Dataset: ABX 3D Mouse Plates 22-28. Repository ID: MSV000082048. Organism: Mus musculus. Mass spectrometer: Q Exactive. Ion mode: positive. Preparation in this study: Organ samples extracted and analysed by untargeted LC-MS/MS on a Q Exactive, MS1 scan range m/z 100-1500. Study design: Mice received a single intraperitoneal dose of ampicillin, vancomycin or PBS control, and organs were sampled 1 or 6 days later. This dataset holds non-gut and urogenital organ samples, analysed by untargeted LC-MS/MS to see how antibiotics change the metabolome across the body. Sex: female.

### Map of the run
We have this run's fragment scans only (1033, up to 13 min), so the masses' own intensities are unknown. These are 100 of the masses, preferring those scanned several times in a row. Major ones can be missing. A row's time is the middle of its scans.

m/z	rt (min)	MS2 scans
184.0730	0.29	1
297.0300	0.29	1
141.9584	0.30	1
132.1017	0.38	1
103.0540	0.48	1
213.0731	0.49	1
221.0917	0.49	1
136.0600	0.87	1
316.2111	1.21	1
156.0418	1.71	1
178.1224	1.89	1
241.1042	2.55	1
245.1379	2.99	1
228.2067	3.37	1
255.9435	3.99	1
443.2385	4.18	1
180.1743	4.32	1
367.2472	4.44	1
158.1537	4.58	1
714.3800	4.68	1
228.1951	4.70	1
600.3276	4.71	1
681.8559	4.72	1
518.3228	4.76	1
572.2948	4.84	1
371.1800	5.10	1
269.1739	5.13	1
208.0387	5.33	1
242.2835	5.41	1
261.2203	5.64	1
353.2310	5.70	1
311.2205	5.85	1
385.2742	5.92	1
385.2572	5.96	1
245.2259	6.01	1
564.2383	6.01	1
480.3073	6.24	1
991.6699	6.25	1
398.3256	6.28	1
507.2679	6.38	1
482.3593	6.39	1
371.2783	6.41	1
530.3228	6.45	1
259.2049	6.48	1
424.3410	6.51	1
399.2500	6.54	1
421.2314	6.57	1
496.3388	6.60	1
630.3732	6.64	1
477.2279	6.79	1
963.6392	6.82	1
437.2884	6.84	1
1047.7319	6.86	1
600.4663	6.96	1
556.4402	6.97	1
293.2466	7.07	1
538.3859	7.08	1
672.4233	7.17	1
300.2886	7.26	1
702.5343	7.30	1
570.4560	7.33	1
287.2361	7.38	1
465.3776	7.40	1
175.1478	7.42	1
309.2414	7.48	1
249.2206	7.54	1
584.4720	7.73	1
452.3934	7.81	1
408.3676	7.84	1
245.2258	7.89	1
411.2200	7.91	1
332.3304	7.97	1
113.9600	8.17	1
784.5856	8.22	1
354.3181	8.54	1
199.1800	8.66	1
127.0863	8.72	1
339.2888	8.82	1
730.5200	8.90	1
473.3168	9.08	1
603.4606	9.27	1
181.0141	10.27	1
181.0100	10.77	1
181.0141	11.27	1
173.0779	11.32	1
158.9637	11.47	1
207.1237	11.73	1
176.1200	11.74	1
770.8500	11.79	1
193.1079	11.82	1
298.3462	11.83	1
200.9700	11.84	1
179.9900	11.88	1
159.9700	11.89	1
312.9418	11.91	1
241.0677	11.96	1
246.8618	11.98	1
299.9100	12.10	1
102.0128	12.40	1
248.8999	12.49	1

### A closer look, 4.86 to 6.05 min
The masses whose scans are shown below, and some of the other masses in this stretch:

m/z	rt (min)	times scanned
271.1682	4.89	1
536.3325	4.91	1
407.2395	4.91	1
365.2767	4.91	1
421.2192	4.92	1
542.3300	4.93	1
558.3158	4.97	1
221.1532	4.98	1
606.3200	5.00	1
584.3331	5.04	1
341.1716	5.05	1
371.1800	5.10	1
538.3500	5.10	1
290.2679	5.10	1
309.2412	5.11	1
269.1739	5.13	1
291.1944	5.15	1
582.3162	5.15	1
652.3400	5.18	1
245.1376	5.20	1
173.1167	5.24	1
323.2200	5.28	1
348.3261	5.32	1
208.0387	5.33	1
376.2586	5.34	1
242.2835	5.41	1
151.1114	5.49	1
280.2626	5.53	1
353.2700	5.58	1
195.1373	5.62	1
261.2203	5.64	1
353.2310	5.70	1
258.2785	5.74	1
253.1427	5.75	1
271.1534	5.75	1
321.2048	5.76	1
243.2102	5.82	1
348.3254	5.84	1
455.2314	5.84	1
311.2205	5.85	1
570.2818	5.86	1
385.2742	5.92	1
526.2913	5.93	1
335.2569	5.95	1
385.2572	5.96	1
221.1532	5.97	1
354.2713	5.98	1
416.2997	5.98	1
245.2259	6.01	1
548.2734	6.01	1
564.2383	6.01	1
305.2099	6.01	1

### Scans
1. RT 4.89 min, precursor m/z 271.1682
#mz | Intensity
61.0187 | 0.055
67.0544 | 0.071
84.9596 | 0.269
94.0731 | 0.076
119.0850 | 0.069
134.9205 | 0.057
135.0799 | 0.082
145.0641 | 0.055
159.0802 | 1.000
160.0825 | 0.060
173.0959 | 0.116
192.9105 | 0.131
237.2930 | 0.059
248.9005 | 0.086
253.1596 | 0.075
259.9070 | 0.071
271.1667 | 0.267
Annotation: Ion formula C18H23O2+; adduct and structure open. (p = 0.95). Class: Steroids and steroid derivatives.
Peak assignments:
  67.0544 C5H7+
  119.0850 C9H11+
  135.0799 C9H11O+
  145.0641 C10H9O+
  159.0802 C11H11O+
  173.0959 C12H13O+
  271.1667 C18H23O2+ precursor
Ranked candidates:
  Estrone, CC12CCC3c4ccc(O)cc4CCC3C1CCC2=O as [M+H]+, p=0.27
  CC12CCC3c4ccc(O)cc4CCC3C1CC1OC12 as [M+H]+, p=0.10
  Estriol, CC12CCC3c4ccc(O)cc4CCC3C1CC(O)C2O as [M+H-H2O]+, p=0.05
  COc1ccc2c(c1)CCC1C2CCC2(C)C(O)OCC12 as [M+H-H2O]+, p=0.04
  none of these, p=0.54

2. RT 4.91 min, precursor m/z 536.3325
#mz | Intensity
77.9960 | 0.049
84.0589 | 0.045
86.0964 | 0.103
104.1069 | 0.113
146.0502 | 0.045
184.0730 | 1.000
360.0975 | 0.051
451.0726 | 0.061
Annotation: Tentatively the lipid LPC 18:2;O (C26H50NO8P, [M+H]+). (p = 0.91).
Peak assignments:
  86.0964 C5H12N+
  104.1069 C5H14NO+
  184.0730 C5H15NO4P+

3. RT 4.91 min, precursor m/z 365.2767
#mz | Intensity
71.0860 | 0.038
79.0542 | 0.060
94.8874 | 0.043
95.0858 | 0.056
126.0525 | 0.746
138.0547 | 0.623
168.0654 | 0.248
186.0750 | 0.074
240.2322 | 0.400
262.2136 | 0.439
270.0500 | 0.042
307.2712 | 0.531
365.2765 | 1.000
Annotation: [M+Na]+ of C19H38N2O3: Lauramidopropyl betaine, CCCCCCCCCCCC(=O)NCCC[N+](C)(C)CC(=O)[O-], or an isomer much like it. (p = 0.97). Class: Carboxylic acids and derivatives.
Peak assignments:
  71.0860 C5H11+
  79.0542 C6H7+
  95.0858 C7H11+
  126.0525 C4H9NNaO2+
  138.0547 C7H8NO2+
  240.2322 C15H30NO+
  262.2136 C15H29NNaO+
  307.2712 C17H36N2NaO+
  365.2765 C19H38N2NaO3+ precursor

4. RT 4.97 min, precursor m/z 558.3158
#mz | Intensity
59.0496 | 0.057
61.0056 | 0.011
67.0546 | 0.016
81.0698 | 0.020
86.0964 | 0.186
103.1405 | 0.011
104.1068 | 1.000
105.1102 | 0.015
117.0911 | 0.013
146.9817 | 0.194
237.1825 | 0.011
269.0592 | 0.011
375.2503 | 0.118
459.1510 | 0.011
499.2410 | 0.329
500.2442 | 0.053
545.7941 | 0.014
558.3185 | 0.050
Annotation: Appears at about the same time as scan 2, and together they fit one molecule, C26H50NO8P, as [M+H]+ there and [M+Na]+ here. That would make the ion C26H50NNaO8P+.
Peak assignments:
  59.0496 C3H7O+
  86.0964 C5H12N+
  104.1068 C5H14NO+
  146.9817 C2H5NaO4P+
  375.2503 C21H36NaO4+
  499.2410 C23H41NaO8P+
  558.3185 C26H50NNaO8P+ precursor

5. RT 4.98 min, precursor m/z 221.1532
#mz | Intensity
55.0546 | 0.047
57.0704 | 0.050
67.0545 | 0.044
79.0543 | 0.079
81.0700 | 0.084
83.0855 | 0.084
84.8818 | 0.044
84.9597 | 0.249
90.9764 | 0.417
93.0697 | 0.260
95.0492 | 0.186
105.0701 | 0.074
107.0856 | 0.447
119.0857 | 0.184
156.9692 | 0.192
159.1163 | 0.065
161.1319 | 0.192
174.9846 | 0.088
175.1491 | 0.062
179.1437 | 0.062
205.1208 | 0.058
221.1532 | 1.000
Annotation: Ion formula C14H21O2+; adduct and structure open. (p = 0.99).
Peak assignments:
  55.0546 C4H7+
  57.0704 C4H9+
  67.0545 C5H7+
  79.0543 C6H7+
  81.0700 C6H9+
  83.0855 C6H11+
  93.0697 C7H9+
  95.0492 C6H7O+
  105.0701 C8H9+
  107.0856 C8H11+
  119.0857 C9H11+
  159.1163 C12H15+
  161.1319 C12H17+
  179.1437 C12H19O+
  221.1532 C14H21O2+ precursor

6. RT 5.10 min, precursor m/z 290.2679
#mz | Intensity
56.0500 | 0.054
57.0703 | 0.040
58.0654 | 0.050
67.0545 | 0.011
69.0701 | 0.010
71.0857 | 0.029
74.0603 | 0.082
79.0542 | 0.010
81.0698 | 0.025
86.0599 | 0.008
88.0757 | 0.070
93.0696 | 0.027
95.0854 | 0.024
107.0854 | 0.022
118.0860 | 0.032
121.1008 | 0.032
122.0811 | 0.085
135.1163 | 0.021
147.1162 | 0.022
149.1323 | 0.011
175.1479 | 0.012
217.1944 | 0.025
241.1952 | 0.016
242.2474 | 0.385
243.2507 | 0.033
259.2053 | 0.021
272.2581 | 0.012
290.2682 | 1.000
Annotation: Ion formula C16H36NO3+; adduct and structure open. (p = 0.99). Class: Organonitrogen compounds.
Peak assignments:
  56.0500 C3H6N+
  57.0703 C4H9+
  58.0654 C3H8N+
  71.0857 C5H11+
  74.0603 C3H8NO+
  81.0698 C6H9+
  88.0757 C4H10NO+
  93.0696 C7H9+
  95.0854 C7H11+
  107.0854 C8H11+
  118.0860 C5H12NO2+
  121.1008 C9H13+
  122.0811 C4H12NO3+
  135.1163 C10H15+
  147.1162 C11H15+
  242.2474 C15H32NO+
  290.2682 C16H36NO3+ precursor

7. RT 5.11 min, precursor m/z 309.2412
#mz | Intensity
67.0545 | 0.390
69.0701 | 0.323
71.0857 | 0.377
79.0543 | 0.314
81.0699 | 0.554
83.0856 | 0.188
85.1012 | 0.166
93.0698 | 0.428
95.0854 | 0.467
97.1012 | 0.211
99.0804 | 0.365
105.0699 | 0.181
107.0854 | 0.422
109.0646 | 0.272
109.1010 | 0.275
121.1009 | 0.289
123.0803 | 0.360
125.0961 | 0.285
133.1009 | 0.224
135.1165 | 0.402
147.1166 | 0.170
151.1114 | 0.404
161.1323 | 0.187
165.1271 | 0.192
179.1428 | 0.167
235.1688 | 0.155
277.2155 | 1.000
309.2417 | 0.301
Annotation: Level 3: related to FA 18:3;O, with +CH2 (+14.0157 Da). That gives C19H32O3 ([M+H]+). Most simply one more CH2 (methylated form or homolog), position undetermined. The formula is firmer than the structure.
Peak assignments:
  67.0545 C5H7+
  69.0701 C5H9+
  71.0857 C5H11+
  79.0543 C6H7+
  81.0699 C6H9+
  83.0856 C6H11+
  85.1012 C6H13+
  93.0698 C7H9+
  95.0854 C7H11+
  97.1012 C7H13+
  99.0804 C6H11O+
  105.0699 C8H9+
  107.0854 C8H11+
  109.0646 C7H9O+
  109.1010 C8H13+
  121.1009 C9H13+
  123.0803 C8H11O+
  125.0961 C8H13O+
  133.1009 C10H13+
  135.1165 C10H15+
  147.1166 C11H15+
  151.1114 C10H15O+
  161.1323 C12H17+
  165.1271 C11H17O+
  179.1428 C12H19O+
  277.2155 C18H29O2+
  309.2417 C19H33O3+ precursor

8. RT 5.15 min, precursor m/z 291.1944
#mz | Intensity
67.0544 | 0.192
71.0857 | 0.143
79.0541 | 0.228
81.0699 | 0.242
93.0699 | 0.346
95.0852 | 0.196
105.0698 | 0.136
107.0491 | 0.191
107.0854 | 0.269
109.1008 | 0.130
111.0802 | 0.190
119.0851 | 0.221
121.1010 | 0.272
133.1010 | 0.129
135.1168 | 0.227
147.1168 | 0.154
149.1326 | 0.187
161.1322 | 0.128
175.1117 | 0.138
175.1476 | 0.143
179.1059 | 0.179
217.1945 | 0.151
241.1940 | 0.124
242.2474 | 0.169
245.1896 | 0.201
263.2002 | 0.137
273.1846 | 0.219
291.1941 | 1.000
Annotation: Level 3: related to FA 18:4, with +O -H2 (+13.9793 Da). So [M+H]+ of C18H26O3. The formula is firmer than the structure.
Peak assignments:
  67.0544 C5H7+
  71.0857 C5H11+
  79.0541 C6H7+
  81.0699 C6H9+
  93.0699 C7H9+
  95.0852 C7H11+
  105.0698 C8H9+
  107.0491 C7H7O+
  107.0854 C8H11+
  109.1008 C8H13+
  111.0802 C7H11O+
  119.0851 C9H11+
  121.1010 C9H13+
  133.1010 C10H13+
  135.1168 C10H15+
  147.1168 C11H15+
  149.1326 C11H17+
  161.1322 C12H17+
  175.1117 C12H15O+
  175.1476 C13H19+
  179.1059 C11H15O2+
  273.1846 C18H25O2+
  291.1941 C18H27O3+ precursor

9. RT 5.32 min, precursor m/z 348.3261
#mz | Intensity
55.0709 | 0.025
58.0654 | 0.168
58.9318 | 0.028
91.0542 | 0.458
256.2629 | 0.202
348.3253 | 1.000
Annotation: Likely formula C23H42NO ([M]+, ion C23H42NO+). (p = 0.95). Class: Benzene and substituted derivatives.
Peak assignments:
  58.0654 C3H8N+
  91.0542 C7H7+
  256.2629 C16H34NO+
  348.3253 C23H42NO+ precursor
Ranked candidates for C23H42NO [M]+:
  C[N+](C)(CCCCCCCCCCCCCCO)Cc1ccccc1 (in silico), p=0.18
  none of these, p=0.82

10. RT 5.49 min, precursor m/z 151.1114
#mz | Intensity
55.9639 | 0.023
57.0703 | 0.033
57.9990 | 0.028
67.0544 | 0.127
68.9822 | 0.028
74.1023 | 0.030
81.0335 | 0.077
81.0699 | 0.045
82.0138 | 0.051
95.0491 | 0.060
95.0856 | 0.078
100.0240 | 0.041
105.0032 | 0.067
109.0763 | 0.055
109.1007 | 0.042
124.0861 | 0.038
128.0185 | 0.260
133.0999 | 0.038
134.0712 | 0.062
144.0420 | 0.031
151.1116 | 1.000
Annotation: Ion formula C10H15O+; adduct and structure open.

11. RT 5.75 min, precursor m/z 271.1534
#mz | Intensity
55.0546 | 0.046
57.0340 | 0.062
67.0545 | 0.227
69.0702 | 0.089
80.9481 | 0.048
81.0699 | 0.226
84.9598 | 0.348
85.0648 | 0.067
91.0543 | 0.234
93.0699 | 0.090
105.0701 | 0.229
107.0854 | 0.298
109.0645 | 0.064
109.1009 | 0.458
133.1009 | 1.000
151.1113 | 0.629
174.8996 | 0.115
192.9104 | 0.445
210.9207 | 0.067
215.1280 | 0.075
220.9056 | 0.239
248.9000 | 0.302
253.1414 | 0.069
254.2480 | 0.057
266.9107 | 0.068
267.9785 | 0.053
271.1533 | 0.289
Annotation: Ion formula C14H23O5+; adduct and structure open. (p = 0.98).
Peak assignments:
  55.0546 C4H7+
  57.0340 C3H5O+
  67.0545 C5H7+
  69.0702 C5H9+
  81.0699 C6H9+
  85.0648 C5H9O+
  91.0543 C7H7+
  93.0699 C7H9+
  105.0701 C8H9+
  107.0854 C8H11+
  109.0645 C7H9O+
  109.1009 C8H13+
  133.1009 C10H13+
  151.1113 C10H15O+
  215.1280 C11H19O4+
  271.1533 C14H23O5+ precursor

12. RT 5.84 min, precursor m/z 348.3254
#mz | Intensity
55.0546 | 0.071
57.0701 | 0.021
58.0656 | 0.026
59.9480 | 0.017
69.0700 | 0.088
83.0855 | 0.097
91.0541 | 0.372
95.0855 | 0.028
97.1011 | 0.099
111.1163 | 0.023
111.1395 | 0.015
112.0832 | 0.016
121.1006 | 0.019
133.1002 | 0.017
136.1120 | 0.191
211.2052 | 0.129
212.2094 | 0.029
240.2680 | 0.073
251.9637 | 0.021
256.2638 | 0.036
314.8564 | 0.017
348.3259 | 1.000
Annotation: Ion formula C23H42NO+; adduct and structure open. (p = 1.00). Class: Benzene and substituted derivatives.
Peak assignments:
  55.0546 C4H7+
  57.0701 C4H9+
  58.0656 C3H8N+
  69.0700 C5H9+
  83.0855 C6H11+
  91.0541 C7H7+
  95.0855 C7H11+
  97.1011 C7H13+
  111.1163 C8H15+
  121.1006 C9H13+
  133.1002 C10H13+
  136.1120 C9H14N+
  211.2052 C14H27O+
  240.2680 C16H34N+
  256.2638 C16H34NO+
  348.3259 C23H42NO+ precursor

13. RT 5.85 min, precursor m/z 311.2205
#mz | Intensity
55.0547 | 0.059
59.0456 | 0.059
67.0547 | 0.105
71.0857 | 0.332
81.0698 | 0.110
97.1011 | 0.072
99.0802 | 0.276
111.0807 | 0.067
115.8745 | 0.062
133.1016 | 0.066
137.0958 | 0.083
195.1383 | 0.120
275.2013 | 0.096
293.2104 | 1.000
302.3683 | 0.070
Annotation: Tentative: FA 18:3;O2 (C18H30O4, [M+H]+). (fatty acid).
Peak assignments:
  81.0698 C6H9+
  97.1011 C7H13+
  99.0802 C6H11O+
  111.0807 C7H11O+
  133.1016 C10H13+
  137.0958 C9H13O+
  275.2013 C18H27O2+
  293.2104 C18H29O3+

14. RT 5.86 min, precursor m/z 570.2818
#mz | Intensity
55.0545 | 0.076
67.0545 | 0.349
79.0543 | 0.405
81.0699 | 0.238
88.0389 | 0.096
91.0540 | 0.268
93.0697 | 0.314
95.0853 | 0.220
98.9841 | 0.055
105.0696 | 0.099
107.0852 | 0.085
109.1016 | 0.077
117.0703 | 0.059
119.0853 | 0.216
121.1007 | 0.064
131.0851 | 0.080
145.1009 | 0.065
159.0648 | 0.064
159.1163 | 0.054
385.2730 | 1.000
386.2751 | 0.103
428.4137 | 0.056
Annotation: Ion formula C28H45NO9P+; adduct and structure open. (p = 1.00). Class: Glycerophospholipids.
Peak assignments:
  55.0545 C4H7+
  67.0545 C5H7+
  79.0543 C6H7+
  81.0699 C6H9+
  88.0389 C3H6NO2+
  91.0540 C7H7+
  93.0697 C7H9+
  95.0853 C7H11+
  98.9841 H4O4P+
  105.0696 C8H9+
  107.0852 C8H11+
  109.1016 C8H13+
  117.0703 C9H9+
  119.0853 C9H11+
  121.1007 C9H13+
  131.0851 C10H11+
  145.1009 C11H13+
  159.0648 C7H11O4+
  159.1163 C12H15+
  385.2730 C25H37O3+

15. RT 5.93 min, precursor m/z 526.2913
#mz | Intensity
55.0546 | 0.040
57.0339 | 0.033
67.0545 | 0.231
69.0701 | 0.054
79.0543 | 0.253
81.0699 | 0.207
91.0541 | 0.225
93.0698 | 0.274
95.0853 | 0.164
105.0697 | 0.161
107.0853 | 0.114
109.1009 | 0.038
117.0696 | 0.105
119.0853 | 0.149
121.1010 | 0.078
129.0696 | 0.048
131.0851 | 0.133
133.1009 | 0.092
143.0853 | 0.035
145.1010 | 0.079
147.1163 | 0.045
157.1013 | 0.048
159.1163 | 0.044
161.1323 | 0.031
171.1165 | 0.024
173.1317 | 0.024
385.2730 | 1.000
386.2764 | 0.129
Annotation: [M+H]+ of LPE 22:6, C27H44NO7P (rule-based lipid annotation). Double-bond position and branching are not determined.
Peak assignments:
  67.0545 C5H7+
  69.0701 C5H9+
  79.0543 C6H7+
  81.0699 C6H9+
  91.0541 C7H7+
  93.0698 C7H9+
  95.0853 C7H11+
  105.0697 C8H9+
  107.0853 C8H11+
  117.0696 C9H9+
  119.0853 C9H11+
  121.1010 C9H13+
  129.0696 C10H9+
  131.0851 C10H11+
  133.1009 C10H13+
  145.1010 C11H13+
  147.1163 C11H15+
  157.1013 C12H13+
  159.1163 C12H15+
  385.2730 C25H37O3+

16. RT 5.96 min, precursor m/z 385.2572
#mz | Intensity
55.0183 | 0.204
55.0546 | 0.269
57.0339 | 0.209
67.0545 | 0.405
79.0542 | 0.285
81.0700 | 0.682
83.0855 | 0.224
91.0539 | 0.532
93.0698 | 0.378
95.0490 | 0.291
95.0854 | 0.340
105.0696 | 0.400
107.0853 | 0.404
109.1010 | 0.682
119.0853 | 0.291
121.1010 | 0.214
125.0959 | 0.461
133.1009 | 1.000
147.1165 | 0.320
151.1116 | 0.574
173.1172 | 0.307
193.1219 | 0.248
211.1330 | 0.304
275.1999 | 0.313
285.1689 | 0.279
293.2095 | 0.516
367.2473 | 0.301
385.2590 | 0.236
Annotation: Ion formula C21H37O6+; adduct and structure open. (p = 0.99).
Peak assignments:
  55.0183 C3H3O+
  55.0546 C4H7+
  57.0339 C3H5O+
  67.0545 C5H7+
  79.0542 C6H7+
  81.0700 C6H9+
  83.0855 C6H11+
  91.0539 C7H7+
  93.0698 C7H9+
  95.0490 C6H7O+
  95.0854 C7H11+
  105.0696 C8H9+
  107.0853 C8H11+
  109.1010 C8H13+
  119.0853 C9H11+
  121.1010 C9H13+
  125.0959 C8H13O+
  133.1009 C10H13+
  147.1165 C11H15+
  151.1116 C10H15O+
  173.1172 C9H17O3+
  193.1219 C12H17O2+
  211.1330 C12H19O3+
  275.1999 C18H27O2+
  285.1689 C15H25O5+
  293.2095 C18H29O3+
  367.2473 C21H35O5+
  385.2590 C21H37O6+ precursor

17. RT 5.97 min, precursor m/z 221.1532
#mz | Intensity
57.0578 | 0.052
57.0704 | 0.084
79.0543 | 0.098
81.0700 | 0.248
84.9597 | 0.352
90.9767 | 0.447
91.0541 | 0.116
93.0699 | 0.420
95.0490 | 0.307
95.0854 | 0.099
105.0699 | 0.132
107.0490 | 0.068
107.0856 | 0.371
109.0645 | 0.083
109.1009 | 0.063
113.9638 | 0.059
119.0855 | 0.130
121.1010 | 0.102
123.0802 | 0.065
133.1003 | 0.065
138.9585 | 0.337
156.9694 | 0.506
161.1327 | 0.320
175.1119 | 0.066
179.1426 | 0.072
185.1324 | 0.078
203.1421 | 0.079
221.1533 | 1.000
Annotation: Ion formula C14H21O2+; adduct and structure open. (p = 1.00).
Peak assignments:
  57.0704 C4H9+
  79.0543 C6H7+
  81.0700 C6H9+
  91.0541 C7H7+
  93.0699 C7H9+
  95.0490 C6H7O+
  95.0854 C7H11+
  105.0699 C8H9+
  107.0490 C7H7O+
  107.0856 C8H11+
  109.0645 C7H9O+
  109.1009 C8H13+
  119.0855 C9H11+
  121.1010 C9H13+
  123.0802 C8H11O+
  133.1003 C10H13+
  161.1327 C12H17+
  175.1119 C12H15O+
  179.1426 C12H19O+
  185.1324 C14H17+
  203.1421 C14H19O+
  221.1533 C14H21O2+ precursor

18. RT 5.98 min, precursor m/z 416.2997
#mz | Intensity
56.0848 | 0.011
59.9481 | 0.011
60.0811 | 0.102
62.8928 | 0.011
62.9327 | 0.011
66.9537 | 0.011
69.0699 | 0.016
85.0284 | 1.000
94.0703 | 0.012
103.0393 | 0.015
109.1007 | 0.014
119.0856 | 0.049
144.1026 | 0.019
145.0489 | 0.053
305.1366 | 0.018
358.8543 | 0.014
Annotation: Lipid: CAR 15:1;O2 (C22H41NO6, [M+H]+). The places of the oxygens and of any double bond are not determined.
Peak assignments:
  60.0811 C3H10N+
  85.0284 C4H5O2+
  119.0856 C9H11+
  145.0489 C6H9O4+

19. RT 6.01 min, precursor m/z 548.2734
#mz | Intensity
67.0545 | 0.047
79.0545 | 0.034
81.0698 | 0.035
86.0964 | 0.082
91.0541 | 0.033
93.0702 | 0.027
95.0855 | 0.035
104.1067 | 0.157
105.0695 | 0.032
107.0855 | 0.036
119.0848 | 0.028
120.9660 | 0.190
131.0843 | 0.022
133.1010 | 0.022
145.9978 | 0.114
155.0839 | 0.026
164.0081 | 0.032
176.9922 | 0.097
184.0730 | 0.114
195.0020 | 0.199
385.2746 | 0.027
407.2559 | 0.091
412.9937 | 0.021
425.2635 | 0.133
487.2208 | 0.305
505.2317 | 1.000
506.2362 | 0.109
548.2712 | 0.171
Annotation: Appears at about the same time as scan 15, and together they fit one molecule, C27H44NO7P, as [M+H]+ there and [M+Na]+ here. That would make the ion C27H44NNaO7P+.
Peak assignments:
  67.0545 C5H7+
  86.0964 C5H12N+
  104.1067 C5H14NO+
  145.9978 C2H6NNaO3P+
  176.9922 C3H7NaO5P+
  195.0020 C3H9NaO6P+
  487.2208 C25H37NaO6P+
  505.2317 C25H39NaO7P+
  548.2712 C27H44NNaO7P+ precursor

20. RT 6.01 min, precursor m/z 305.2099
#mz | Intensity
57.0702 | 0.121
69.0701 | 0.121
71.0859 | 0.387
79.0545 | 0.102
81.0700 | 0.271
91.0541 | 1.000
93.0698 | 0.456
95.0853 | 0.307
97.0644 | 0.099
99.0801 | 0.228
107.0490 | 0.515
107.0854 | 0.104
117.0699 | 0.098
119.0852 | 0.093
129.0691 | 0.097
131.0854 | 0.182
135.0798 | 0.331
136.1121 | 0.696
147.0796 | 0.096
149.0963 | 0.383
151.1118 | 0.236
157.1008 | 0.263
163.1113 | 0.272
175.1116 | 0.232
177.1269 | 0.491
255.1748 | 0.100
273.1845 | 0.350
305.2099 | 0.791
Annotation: Ion formula C19H29O3+; adduct and structure open. (p = 1.00).
Peak assignments:
  57.0702 C4H9+
  69.0701 C5H9+
  71.0859 C5H11+
  79.0545 C6H7+
  81.0700 C6H9+
  91.0541 C7H7+
  93.0698 C7H9+
  95.0853 C7H11+
  97.0644 C6H9O+
  99.0801 C6H11O+
  107.0490 C7H7O+
  107.0854 C8H11+
  117.0699 C9H9+
  119.0852 C9H11+
  129.0691 C10H9+
  131.0854 C10H11+
  135.0798 C9H11O+
  147.0796 C10H11O+
  149.0963 C10H13O+
  151.1118 C10H15O+
  157.1008 C12H13+
  163.1113 C11H15O+
  175.1116 C12H15O+
  177.1269 C12H17O+
  255.1748 C18H23O+
  273.1845 C18H25O2+
  305.2099 C19H29O3+ precursor

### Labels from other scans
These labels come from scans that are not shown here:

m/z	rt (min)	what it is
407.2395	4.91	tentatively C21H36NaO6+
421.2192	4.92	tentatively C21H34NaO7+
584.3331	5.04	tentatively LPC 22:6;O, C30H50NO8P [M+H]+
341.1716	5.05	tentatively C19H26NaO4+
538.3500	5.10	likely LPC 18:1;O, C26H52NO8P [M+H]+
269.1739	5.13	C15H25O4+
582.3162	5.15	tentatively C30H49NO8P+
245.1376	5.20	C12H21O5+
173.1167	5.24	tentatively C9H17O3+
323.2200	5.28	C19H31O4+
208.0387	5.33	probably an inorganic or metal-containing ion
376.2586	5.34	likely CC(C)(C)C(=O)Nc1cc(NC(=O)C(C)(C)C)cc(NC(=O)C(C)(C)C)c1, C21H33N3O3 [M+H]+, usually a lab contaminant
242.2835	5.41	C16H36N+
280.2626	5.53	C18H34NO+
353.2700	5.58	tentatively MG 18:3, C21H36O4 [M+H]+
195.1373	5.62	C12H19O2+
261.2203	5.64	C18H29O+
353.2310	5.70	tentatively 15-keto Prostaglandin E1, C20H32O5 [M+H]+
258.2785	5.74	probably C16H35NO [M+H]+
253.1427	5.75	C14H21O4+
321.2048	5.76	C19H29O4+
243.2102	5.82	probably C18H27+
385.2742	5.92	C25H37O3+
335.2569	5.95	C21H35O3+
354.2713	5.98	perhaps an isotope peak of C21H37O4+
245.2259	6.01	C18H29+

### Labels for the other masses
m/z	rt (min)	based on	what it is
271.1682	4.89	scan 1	C18H23O2+
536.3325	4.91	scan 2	tentatively LPC 18:2;O, C26H50NO8P [M+H]+
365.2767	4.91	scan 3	Lauramidopropyl betaine or an isomer, C19H38N2O3 [M+Na]+, usually a lab contaminant
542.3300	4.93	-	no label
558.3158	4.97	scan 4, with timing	probably [M+Na]+ of the molecule that gives 536.3325 (tentatively LPC 18:2;O)
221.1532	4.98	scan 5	C14H21O2+
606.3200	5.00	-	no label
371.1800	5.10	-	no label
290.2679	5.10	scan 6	C16H36NO3+
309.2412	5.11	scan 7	probably C19H32O3 [M+H]+
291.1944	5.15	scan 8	probably C18H26O3 [M+H]+
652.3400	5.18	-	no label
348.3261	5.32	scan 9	probably C23H42NO [M]+
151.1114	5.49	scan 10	probably C10H15O+
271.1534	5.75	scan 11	C14H23O5+
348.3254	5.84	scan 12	C23H42NO+
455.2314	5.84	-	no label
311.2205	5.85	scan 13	tentatively FA 18:3;O2 or an isomer, C18H30O4 [M+H]+
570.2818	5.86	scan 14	C28H45NO9P+
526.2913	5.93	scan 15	LPE 22:6, C27H44NO7P [M+H]+
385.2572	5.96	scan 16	C21H37O6+
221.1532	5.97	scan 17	C14H21O2+
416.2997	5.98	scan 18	CAR 15:1;O2, C22H41NO6 [M+H]+
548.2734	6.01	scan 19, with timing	probably [M+Na]+ of the molecule that gives 526.2913 (LPE 22:6)
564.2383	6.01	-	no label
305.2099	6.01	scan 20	C19H29O3+

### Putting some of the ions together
- At 4.91 min, 2 masses probably come from one molecule, tentatively LPC 18:2;O (C26H50NO8P): 536.3325 [M+H]+ and 558.3158 [M+Na]+.
- At 5.93 min, 2 masses probably come from one molecule, LPE 22:6 (C27H44NO7P): 526.2913 [M+H]+ and 548.2734 [M+Na]+.